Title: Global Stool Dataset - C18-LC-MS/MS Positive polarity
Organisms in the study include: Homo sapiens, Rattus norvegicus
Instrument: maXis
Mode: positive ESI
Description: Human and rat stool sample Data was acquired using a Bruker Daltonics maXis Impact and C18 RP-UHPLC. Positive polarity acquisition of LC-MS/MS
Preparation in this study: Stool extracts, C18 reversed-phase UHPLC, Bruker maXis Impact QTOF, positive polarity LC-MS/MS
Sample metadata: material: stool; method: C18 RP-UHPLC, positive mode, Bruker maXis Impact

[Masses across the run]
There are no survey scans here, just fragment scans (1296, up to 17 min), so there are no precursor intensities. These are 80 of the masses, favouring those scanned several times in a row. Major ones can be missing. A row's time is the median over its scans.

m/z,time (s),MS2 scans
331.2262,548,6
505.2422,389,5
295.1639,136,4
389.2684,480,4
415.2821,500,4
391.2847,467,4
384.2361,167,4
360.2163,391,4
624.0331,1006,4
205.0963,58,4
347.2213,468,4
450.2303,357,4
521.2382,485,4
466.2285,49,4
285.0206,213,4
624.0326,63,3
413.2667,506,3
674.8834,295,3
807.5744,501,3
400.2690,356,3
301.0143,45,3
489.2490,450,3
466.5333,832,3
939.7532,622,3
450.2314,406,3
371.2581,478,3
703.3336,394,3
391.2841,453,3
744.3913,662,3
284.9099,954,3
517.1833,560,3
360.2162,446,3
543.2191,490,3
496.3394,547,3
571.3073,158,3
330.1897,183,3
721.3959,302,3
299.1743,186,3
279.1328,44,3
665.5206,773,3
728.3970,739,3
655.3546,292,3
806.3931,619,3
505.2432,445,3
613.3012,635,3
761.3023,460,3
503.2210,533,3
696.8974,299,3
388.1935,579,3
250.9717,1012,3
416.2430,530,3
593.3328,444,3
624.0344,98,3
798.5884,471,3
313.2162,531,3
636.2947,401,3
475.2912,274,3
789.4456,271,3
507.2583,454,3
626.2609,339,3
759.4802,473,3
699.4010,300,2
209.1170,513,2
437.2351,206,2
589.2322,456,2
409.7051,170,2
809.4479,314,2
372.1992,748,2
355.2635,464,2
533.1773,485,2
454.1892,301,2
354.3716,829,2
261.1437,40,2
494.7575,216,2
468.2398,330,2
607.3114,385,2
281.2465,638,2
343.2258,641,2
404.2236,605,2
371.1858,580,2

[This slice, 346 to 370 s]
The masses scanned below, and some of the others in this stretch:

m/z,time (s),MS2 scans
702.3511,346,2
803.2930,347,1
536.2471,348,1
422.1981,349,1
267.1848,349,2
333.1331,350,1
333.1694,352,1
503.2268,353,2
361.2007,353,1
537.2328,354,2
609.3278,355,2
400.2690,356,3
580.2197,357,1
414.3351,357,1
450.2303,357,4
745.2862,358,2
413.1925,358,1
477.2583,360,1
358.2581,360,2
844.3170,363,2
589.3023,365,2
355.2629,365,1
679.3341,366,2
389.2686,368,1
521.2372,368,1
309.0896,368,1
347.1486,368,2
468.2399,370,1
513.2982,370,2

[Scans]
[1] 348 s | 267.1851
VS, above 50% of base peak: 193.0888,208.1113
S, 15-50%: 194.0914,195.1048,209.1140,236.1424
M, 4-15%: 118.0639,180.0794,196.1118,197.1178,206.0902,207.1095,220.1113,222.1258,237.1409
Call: [M+H]+ of C18H22N2; best candidate, uncertain: desipramine, CNCCCN1c2ccccc2CCc2ccccc21. Confidence 0.65.
Possible structures for C18H22N2 [M+H]+ (probability):
- desipramine, CNCCCN1c2ccccc2CCc2ccccc21: 0.65
- 3-(3,6-dimethylcarbazol-9-yl)-N-methylpropan-1-amine, CNCCCn1c2ccc(C)cc2c2cc(C)ccc21: 0.03
- something else: 0.32
Annotated peaks:
- 118.0639 C8H8N+
- 180.0794 C13H10N+ (loss of C5H13N)
- 193.0888 C14H11N+•
- 195.1048 C14H13N+•
- 196.1118 C14H14N+ (loss of C4H9N)
- 208.1113 C15H14N+ (loss of C3H9N)
- 222.1258 C16H16N+ (loss of C2H7N)
- 236.1424 C17H18N+ (loss of CH5N)

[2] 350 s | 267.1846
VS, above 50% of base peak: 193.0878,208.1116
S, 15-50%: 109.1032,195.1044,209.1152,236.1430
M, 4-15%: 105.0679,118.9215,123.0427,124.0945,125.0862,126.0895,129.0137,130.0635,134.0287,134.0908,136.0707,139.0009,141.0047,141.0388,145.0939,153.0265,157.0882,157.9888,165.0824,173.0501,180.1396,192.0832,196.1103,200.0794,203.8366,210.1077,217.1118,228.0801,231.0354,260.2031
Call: [M+H]+ of C18H22N2; best candidate, uncertain: desipramine, CNCCCN1c2ccccc2CCc2ccccc21. Some main peaks are unassigned, so the spectrum may be mixed.

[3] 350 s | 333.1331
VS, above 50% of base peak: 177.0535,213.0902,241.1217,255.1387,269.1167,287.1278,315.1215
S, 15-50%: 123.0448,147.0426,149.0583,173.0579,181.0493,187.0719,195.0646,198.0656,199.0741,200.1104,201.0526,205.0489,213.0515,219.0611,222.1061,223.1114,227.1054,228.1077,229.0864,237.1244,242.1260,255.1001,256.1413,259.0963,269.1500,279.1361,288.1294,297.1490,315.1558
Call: The ion is C18H21O6+. Confidence 0.97.
Annotated peaks:
- 147.0426 C9H7O2+
- 149.0583 C9H9O2+
- 177.0535 C10H9O3+
- 181.0493 C9H9O4+
- 195.0646 C10H11O4+
- 199.0741 C13H11O2+
- 205.0489 C11H9O4+
- 213.0902 C14H13O2+
- 223.1114 C16H15O+
- 227.1054 C15H15O2+
- 229.0864 C14H13O3+
- 241.1217 C16H17O2+ (loss of C2H4O4)
- 255.1001 C16H15O3+ (loss of C2H6O3)
- 255.1387 C17H19O2+ (loss of CH2O4)
- 259.0963 C15H15O4+ (loss of C3H6O2)
- 269.1167 C17H17O3+ (loss of CH2O2 + H2O)
- 287.1278 C17H19O4+ (loss of CH2O2)
- 315.1215 C18H19O5+ (loss of H2O)

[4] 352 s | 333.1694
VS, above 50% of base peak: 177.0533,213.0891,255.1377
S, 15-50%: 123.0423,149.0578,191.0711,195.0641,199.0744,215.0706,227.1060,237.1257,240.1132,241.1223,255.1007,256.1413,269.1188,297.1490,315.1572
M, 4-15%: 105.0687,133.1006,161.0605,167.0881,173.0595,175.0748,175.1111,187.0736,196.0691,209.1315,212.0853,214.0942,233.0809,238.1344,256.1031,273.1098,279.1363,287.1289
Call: The ion is C19H25O5+. Confidence 0.97.
Possible structures for C19H24O5 [M+H]+ (probability):
- CC1(C)Oc2cc(CCC(=O)O)cc(O)c2C2C=C(CO)CCC21: 0.17
- CC1=CC2c3c(O)cc(CCC(=O)O)cc3OC(C)(C)C2CC1O: 0.08
- C=C(C)C1CC(O)C(C)=CC1c1c(O)cc(CCC(=O)O)cc1O: 0.06
- C=C(C)C1CCC(CO)=CC1c1c(O)cc(CCC(=O)O)cc1O: 0.06
- something else: 0.63
Annotated peaks:
- 105.0687 C8H9+
- 133.1006 C10H13+
- 173.0595 C11H9O2+
- 175.0748 C11H11O2+
- 175.1111 C12H15O+
- 177.0533 C10H9O3+
- 187.0736 C12H11O2+
- 195.0641 C10H11O4+
- 199.0744 C13H11O2+
- 209.1315 C16H17+
- 213.0891 C14H13O2+
- 215.0706 C13H11O3+
- 227.1060 C15H15O2+
- 233.0809 C13H13O4+
- 237.1257 C17H17O+
- 240.1132 C16H16O2+•
- 241.1223 C16H17O2+ (loss of C3H8O3)
- 255.1007 C16H15O3+
- 255.1377 C17H19O2+ (loss of C2H6O3)
- 273.1098 C16H17O4+ (loss of C3H8O)
- 279.1363 C19H19O2+ (loss of 3 H2O)
- 297.1490 C19H21O3+ (loss of 2 H2O)
- 315.1572 C19H23O4+ (loss of H2O)

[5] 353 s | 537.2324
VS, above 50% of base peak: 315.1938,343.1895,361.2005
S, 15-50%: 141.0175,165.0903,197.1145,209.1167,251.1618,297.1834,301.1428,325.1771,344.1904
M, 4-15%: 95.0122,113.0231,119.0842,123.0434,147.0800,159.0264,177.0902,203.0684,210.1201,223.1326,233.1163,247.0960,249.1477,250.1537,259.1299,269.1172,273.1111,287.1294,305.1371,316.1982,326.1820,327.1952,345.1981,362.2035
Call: The ion is C27H37O11+. Confidence 0.97.
Annotated peaks:
- 95.0122 C5H3O2+
- 113.0231 C5H5O3+
- 119.0842 C9H11+
- 123.0434 C7H7O2+
- 141.0175 C6H5O4+
- 147.0800 C10H11O+
- 165.0903 C10H13O2+
- 177.0902 C11H13O2+
- 203.0684 C12H11O3+
- 209.1167 C12H17O3+
- 223.1326 C13H19O3+
- 233.1163 C14H17O3+
- 247.0960 C14H15O4+
- 249.1477 C15H21O3+
- 251.1618 C15H23O3+
- 269.1172 C17H17O3+
- 273.1111 C16H17O4+
- 297.1834 C20H25O2+
- 301.1428 C18H21O4+
- 305.1371 C17H21O5+
- 315.1938 C20H27O3+
- 325.1771 C21H25O3+
- 327.1952 C21H27O3+
- 343.1895 C21H27O4+
- 361.2005 C21H29O5+

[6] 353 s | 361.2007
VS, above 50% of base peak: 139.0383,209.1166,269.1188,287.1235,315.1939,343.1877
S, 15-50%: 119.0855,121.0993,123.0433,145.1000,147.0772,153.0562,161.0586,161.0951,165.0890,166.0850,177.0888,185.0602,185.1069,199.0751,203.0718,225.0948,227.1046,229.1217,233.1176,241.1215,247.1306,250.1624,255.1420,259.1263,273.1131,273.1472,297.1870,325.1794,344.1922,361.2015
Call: The ion is C21H29O5+.

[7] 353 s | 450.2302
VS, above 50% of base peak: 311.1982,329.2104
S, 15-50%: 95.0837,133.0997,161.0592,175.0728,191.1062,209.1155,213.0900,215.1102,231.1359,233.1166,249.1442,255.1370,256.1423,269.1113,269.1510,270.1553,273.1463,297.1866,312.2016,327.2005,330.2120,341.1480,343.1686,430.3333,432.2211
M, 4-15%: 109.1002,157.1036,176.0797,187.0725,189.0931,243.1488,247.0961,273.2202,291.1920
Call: Best ion formula, uncertain: C24H36NO5S+. Confidence 0.80.
Annotated peaks:
- 109.1002 C8H13+
- 157.1036 C9H17S+
- 161.0592 C10H9O2+
- 189.0931 C9H17O2S+
- 191.1062 C12H15O2+
- 209.1155 C12H17O3+
- 213.0900 C14H13O2+
- 215.1102 C11H19O2S+
- 231.1359 C15H19O2+
- 233.1166 C14H17O3+
- 247.0961 C14H15O4+
- 255.1370 C17H19O2+
- 269.1510 C18H21O2+
- 273.1463 C17H21O3+
- 273.2202 C19H29O+
- 297.1866 C17H29O2S+
- 311.1982 C21H27O2+
- 327.2005 C21H29NS+•
- 329.2104 C21H29O3+
- 432.2211 C24H34NO4S+ (loss of H2O)

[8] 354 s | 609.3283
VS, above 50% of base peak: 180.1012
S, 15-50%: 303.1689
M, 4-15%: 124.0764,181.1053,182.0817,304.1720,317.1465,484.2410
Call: Likely formula C33H44N4O7 ([M+H]+, ion C33H45N4O7+). Confidence 0.85. Class: Tetrapyrroles and derivatives.
Annotated peaks:
- 180.1012 C10H14NO2+
- 182.0817 C9H12NO3+
- 303.1689 C17H23N2O3+
- 484.2410 C26H34N3O6+

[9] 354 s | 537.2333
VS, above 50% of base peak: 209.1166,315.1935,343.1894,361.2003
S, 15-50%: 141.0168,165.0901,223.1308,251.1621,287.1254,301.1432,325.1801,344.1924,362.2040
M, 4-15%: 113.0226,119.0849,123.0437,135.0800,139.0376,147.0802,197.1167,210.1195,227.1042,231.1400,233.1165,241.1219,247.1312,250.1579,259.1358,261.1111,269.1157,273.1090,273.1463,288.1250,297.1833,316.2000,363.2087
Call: The ion is C27H37O11+. Confidence 0.97.
Annotated peaks:
- 113.0226 C5H5O3+
- 119.0849 C9H11+
- 123.0437 C7H7O2+
- 135.0800 C9H11O+
- 139.0376 C7H7O3+
- 141.0168 C6H5O4+
- 147.0802 C10H11O+
- 165.0901 C10H13O2+
- 197.1167 C11H17O3+
- 209.1166 C12H17O3+
- 223.1308 C13H19O3+
- 233.1165 C14H17O3+
- 241.1219 C16H17O2+
- 247.1312 C15H19O3+
- 251.1621 C15H23O3+
- 261.1111 C15H17O4+
- 269.1157 C17H17O3+
- 273.1463 C17H21O3+
- 287.1254 C17H19O4+
- 297.1833 C20H25O2+
- 301.1432 C18H21O4+
- 315.1935 C20H27O3+
- 325.1801 C21H25O3+
- 343.1894 C21H27O4+
- 361.2003 C21H29O5+

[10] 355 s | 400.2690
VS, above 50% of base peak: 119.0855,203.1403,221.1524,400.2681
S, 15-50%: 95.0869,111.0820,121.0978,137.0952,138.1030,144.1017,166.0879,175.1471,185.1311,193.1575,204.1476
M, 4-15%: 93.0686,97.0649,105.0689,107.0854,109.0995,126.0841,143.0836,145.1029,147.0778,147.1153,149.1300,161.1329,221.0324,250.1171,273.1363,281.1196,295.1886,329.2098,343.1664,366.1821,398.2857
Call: Best ion formula, uncertain: C21H38NO6+. Confidence 0.77.
Annotated peaks:
- 93.0686 C7H9+
- 97.0649 C6H9O+
- 105.0689 C8H9+
- 107.0854 C8H11+
- 119.0855 C9H11+
- 137.0952 C9H13O+
- 144.1017 C7H14NO2+
- 161.1329 C12H17+
- 175.1471 C13H19+
- 185.1311 C14H17+
- 193.1575 C13H21O+
- 221.1524 C14H21O2+
- 295.1886 C17H27O4+
- 329.2098 C21H29O3+
- 400.2681 precursor

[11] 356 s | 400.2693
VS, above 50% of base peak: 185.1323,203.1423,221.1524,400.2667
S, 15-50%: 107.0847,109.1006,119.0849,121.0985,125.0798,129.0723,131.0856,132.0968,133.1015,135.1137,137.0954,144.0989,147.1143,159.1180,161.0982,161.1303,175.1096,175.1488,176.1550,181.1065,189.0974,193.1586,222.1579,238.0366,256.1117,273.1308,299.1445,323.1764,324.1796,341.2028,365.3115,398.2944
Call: Best ion formula, uncertain: C21H38NO6+.

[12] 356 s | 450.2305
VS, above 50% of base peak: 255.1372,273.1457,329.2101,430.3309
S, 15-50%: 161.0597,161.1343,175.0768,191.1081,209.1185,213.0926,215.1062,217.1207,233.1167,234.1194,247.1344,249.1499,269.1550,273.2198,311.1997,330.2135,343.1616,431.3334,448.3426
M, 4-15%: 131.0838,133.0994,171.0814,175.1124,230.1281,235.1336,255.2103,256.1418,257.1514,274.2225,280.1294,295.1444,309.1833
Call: Best ion formula, uncertain: C24H36NO5S+. Confidence 0.79.
Annotated peaks:
- 161.0597 C10H9O2+
- 161.1343 C9H21S+
- 209.1185 C15H15N+•
- 213.0926 C11H17O2S+
- 215.1062 C14H15O2+
- 217.1207 C14H17O2+
- 230.1281 C15H18O2+•
- 233.1167 C14H17O3+
- 235.1336 C14H19O3+
- 247.1344 C12H23O3S+
- 249.1499 C12H25O3S+
- 255.1372 C17H19O2+
- 255.2103 C19H27+
- 257.1514 C17H21O2+
- 269.1550 C15H25O2S+
- 273.2198 C19H29O+
- 309.1833 C21H25O2+
- 311.1997 C21H27O2+
- 329.2101 C21H29O3+

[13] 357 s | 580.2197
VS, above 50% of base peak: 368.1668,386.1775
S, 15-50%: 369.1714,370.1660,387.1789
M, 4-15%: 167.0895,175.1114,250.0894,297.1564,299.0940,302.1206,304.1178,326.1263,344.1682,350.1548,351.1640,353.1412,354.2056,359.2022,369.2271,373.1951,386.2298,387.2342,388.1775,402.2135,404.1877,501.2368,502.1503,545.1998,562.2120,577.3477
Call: Tentative formulas, best first: C28H38NO10S+, score 0.10. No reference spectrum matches.

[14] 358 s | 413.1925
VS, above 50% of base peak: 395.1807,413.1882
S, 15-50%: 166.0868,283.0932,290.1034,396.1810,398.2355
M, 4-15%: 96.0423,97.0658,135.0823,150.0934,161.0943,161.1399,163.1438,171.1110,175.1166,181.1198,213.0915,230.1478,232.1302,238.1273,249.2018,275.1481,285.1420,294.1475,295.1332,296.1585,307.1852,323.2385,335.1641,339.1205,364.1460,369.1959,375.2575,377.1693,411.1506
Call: Precursor loses H2O to 395.1807. Low-mass fragments fit 161.1399 C6H17N4O+. No formula scored well. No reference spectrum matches.

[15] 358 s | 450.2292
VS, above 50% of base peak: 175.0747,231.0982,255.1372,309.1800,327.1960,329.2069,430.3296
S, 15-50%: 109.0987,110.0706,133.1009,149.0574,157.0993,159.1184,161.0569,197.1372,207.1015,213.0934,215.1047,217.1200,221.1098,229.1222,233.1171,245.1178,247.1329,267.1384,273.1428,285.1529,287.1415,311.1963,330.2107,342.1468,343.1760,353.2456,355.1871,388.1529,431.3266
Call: Best ion formula, uncertain: C24H36NO5S+. This scan alone may not settle the call.

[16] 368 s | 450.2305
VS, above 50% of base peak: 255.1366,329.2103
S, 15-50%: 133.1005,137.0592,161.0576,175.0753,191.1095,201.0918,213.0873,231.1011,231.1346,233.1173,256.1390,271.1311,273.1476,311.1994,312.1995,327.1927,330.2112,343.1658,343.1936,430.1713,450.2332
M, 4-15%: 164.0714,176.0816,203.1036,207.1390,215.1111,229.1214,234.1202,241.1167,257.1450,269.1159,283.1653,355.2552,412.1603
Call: Best ion formula, uncertain: C24H36NO5S+. This scan alone may not settle the call. Confidence 0.73.
Annotated peaks:
- 133.1005 C10H13+
- 137.0592 C8H9O2+
- 175.0753 C11H11O2+
- 191.1095 C9H19O2S+
- 229.1214 C15H17O2+
- 231.1011 C14H15O3+
- 233.1173 C14H17O3+
- 255.1366 C17H19O2+
- 269.1159 C17H17O3+
- 271.1311 C17H19O3+
- 273.1476 C17H21O3+
- 311.1994 C21H27O2+
- 312.1995 C17H30NO2S+
- 327.1927 C21H27O3+
- 329.2103 C21H29O3+
- 343.1936 C18H31O4S+
- 450.2332 precursor

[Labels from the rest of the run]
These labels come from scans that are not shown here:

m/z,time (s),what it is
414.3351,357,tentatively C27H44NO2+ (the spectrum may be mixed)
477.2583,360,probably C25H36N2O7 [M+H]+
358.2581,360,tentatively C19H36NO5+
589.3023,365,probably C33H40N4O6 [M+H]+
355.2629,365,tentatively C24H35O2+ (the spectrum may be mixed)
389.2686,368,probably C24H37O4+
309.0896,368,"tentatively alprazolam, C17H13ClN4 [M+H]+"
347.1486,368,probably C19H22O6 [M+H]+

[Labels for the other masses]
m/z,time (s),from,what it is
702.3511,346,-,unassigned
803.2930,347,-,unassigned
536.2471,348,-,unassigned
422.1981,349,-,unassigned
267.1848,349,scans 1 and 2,"tentatively desipramine, C18H22N2 [M+H]+"
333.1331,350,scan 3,C18H21O6+
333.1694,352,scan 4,C19H25O5+
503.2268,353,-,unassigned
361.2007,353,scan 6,probably C21H29O5+
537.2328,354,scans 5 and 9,C27H37O11+
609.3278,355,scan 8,probably C33H44N4O7 [M+H]+
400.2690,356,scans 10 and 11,tentatively C21H38NO6+
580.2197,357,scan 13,unassigned
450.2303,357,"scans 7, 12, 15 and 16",tentatively C24H36NO5S+
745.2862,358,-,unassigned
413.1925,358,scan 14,unassigned
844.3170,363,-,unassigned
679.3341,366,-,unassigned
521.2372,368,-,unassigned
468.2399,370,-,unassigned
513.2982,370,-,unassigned